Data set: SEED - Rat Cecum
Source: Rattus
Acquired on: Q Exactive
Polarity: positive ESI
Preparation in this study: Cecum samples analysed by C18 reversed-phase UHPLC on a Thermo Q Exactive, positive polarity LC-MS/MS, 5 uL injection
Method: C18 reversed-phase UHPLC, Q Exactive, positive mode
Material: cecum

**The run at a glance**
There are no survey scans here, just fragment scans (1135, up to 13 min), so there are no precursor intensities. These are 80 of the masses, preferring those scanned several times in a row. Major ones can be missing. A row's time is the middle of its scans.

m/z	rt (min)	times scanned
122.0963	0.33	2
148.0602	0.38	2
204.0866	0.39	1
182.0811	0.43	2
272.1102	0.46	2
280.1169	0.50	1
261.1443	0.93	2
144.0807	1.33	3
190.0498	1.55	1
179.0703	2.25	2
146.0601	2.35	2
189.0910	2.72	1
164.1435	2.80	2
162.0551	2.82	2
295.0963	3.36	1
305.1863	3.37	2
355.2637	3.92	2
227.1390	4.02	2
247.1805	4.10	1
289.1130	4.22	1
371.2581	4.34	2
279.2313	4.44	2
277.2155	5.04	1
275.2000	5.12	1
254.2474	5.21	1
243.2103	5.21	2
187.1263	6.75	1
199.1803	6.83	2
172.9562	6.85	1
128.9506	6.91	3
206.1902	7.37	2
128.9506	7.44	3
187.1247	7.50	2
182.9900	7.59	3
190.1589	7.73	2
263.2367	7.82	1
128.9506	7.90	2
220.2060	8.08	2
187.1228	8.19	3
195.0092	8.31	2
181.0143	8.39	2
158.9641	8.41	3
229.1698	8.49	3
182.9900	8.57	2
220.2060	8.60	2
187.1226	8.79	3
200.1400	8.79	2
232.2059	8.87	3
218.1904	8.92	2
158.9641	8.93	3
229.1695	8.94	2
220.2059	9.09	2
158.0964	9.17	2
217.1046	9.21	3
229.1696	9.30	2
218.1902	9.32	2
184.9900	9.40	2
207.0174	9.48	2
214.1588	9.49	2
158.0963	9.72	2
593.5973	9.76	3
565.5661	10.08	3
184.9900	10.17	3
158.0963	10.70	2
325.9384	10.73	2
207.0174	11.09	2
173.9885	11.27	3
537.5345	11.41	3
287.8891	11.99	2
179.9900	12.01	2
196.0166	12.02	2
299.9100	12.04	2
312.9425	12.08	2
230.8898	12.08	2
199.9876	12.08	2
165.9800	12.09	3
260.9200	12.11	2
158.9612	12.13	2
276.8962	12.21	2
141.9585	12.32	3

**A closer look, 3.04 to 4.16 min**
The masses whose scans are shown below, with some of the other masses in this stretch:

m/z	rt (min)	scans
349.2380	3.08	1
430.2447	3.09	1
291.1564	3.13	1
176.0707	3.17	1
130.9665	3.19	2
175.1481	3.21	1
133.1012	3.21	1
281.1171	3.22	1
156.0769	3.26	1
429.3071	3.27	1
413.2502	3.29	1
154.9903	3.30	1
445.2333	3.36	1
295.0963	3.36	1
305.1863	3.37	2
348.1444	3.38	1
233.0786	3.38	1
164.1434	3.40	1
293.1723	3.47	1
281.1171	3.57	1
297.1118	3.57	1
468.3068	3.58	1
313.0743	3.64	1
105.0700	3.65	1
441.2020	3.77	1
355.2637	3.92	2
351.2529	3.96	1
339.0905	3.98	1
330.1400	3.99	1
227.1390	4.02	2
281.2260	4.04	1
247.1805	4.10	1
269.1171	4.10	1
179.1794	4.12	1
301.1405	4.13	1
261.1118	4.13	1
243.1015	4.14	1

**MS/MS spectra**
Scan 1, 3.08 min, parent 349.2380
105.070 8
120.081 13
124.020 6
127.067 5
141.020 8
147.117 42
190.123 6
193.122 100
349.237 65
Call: Fragments with one fitting formula: 147.117 C11H15+, 120.081 C8H10N+, 105.070 C8H9+. Tentative formulas, best first: C21H33O4+, score 0.34.

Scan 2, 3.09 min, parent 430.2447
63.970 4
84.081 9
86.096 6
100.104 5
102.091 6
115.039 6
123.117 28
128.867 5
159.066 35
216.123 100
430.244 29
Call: Likely COC(=O)CCC(=O)OCCN1C(C)(C)CC(OC(=O)CCC(=O)OC)CC1(C)C (C21H35NO8, [M+H]+). Estimated probability 0.76. Class: Carboxylic acids and derivatives.
Structure candidates for C21H35NO8 [M+H]+, most likely first: COC(=O)CCC(=O)OCCN1C(C)(C)CC(OC(=O)CCC(=O)OC)CC1(C)C (76%); not listed (24%)

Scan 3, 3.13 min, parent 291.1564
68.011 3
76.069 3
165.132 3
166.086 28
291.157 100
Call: Best ion formula, uncertain: C15H24NaO4+. A better scan would help confirm this.

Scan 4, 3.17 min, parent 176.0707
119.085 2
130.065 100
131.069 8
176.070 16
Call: Precursor loses CH2O2 to 130.065. Likely Indole-3-acetic acid, O=C(O)Cc1c[nH]c2ccccc12 (C10H9NO2, [M+H]+). Estimated probability 0.77. Class: Indoles and derivatives.
Structure candidates for C10H9NO2 [M+H]+, most likely first: Indole-3-acetic acid, O=C(O)Cc1c[nH]c2ccccc12 (77%); not listed (23%)

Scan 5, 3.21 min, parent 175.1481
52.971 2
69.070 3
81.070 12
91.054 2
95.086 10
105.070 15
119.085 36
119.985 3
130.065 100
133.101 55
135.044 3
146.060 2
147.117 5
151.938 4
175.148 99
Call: Precursor loses C3H6 to 133.101, C4H8 to 119.085. The ion is C13H19+. Estimated probability 0.98.

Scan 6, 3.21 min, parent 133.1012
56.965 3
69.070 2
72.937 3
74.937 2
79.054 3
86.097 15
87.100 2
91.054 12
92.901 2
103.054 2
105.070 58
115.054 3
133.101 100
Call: Precursor loses C2H4 to 105.070, C3H6 to 91.054. Fragments with one fitting formula: 105.070 C8H9+, 91.054 C7H7+, 79.054 C6H7+. Often a marker: 91.054 (benzyl or tropylium); isomers are possible.

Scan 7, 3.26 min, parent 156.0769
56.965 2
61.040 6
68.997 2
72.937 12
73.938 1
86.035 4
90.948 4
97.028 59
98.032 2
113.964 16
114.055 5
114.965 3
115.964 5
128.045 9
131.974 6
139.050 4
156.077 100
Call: Precursor loses C2H4 to 128.045. Ion C6H10N3O2+, likely [M+H]+ of C6H9N3O2; structure open. Estimated probability 0.77.
Structure candidates for C6H9N3O2 [M+H]+, most likely first: 5-ethyl-2-imino-1,3-diazinane-4,6-dione, CCC1C(=O)NC(=N)NC1=O (34%); 2-amino-3,5,6,7a-tetrahydrofuro[2,3-d]pyrimidin-4-ol, NC1=NC2OCCC2=C(O)N1 (4%); not listed (62%)

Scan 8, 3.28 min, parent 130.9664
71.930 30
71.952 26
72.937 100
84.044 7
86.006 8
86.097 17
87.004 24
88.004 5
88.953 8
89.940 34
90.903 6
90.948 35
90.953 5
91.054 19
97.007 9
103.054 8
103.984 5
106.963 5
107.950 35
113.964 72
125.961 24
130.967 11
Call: Reads as inorganic or metal-containing ion. Estimated probability 0.80.

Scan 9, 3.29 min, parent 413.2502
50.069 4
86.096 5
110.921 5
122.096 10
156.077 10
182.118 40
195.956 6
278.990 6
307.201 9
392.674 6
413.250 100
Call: Fragments with one fitting formula: 156.077 C6H10N3O2+, 122.096 C8H12N+, 86.096 C5H12N+. Tentative formulas, best first: C18H33N6O5+, score 0.31.

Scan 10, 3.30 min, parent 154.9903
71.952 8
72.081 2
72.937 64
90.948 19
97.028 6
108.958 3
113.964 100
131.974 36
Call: Reads as inorganic or metal-containing ion. Estimated probability 0.80.

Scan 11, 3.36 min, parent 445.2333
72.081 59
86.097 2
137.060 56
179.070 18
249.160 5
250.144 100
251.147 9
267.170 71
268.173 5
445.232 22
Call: Fragment formulas: 267.170 C14H23N2O3+, 250.144 C14H20NO3+, 137.060 C8H9O2+, 72.081 C4H10N+. Tentatively JBIR-94, COc1cc(CCC(=O)NCCCCNC(=O)CCc2ccc(O)c(OC)c2)ccc1O (C24H32N2O6, [M+H]+). Estimated probability 0.70. Class: Phenols.
Structure candidates for C24H32N2O6 [M+H]+, most likely first: JBIR-94, COc1cc(CCC(=O)NCCCCNC(=O)CCc2ccc(O)c(OC)c2)ccc1O (70%); not listed (30%)

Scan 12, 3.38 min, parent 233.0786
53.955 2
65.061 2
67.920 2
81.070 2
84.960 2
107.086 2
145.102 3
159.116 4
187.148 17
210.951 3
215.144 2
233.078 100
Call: Best ion formula, uncertain: C11H14NaO4+. The call may need more than this one scan.

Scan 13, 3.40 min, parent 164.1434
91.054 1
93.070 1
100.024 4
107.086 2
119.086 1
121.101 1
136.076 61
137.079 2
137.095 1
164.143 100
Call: The ion is C11H18N+.

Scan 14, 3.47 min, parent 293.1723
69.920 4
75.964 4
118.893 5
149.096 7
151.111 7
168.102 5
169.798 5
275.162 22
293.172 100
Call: Precursor loses H2O to 275.162. Best ion formula, uncertain: C15H26NaO4+. Estimated probability 0.72.

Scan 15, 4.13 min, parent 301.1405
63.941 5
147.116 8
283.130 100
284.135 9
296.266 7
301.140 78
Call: The ion is C16H22NaO4+. Estimated probability 0.90.

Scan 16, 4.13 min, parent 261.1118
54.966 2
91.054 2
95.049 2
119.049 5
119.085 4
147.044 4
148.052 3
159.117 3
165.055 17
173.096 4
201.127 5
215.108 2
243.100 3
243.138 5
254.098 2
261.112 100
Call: The ion is C15H17O4+. Estimated probability 0.99.

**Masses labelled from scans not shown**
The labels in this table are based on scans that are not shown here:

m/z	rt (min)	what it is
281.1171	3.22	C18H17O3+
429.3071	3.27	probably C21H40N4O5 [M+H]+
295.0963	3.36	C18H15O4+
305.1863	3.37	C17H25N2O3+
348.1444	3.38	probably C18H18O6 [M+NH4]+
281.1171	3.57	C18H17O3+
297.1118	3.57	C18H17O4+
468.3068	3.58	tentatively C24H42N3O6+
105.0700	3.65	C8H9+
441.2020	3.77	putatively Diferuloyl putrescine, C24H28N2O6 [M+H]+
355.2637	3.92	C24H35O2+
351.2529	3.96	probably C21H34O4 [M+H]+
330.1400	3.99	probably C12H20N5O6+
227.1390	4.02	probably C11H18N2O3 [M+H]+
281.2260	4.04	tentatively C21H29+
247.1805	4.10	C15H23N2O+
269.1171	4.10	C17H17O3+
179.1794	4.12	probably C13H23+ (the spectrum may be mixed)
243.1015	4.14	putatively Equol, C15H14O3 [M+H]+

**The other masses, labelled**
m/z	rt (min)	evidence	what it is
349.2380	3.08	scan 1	unlabelled
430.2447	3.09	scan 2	likely COC(=O)CCC(=O)OCCN1C(C)(C)CC(OC(=O)CCC(=O)OC)CC1(C)C, C21H35NO8 [M+H]+, usually a lab contaminant
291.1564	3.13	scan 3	tentatively C15H24NaO4+
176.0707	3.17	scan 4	likely Indole-3-acetic acid, C10H9NO2 [M+H]+
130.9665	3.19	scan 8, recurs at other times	probably an inorganic or metal-containing ion (perhaps background, or a peak's tail)
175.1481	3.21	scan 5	C13H19+
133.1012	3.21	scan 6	unlabelled
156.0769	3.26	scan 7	probably C6H9N3O2 [M+H]+
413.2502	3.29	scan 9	unlabelled
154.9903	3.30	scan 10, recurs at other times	probably an inorganic or metal-containing ion (perhaps background, or a peak's tail)
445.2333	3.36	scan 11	tentatively JBIR-94, C24H32N2O6 [M+H]+
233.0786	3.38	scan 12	tentatively C11H14NaO4+
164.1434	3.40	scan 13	probably C11H18N+
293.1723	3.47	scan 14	tentatively C15H26NaO4+
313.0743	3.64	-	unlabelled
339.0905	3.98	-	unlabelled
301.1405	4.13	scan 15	C16H22NaO4+
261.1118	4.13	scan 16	C15H17O4+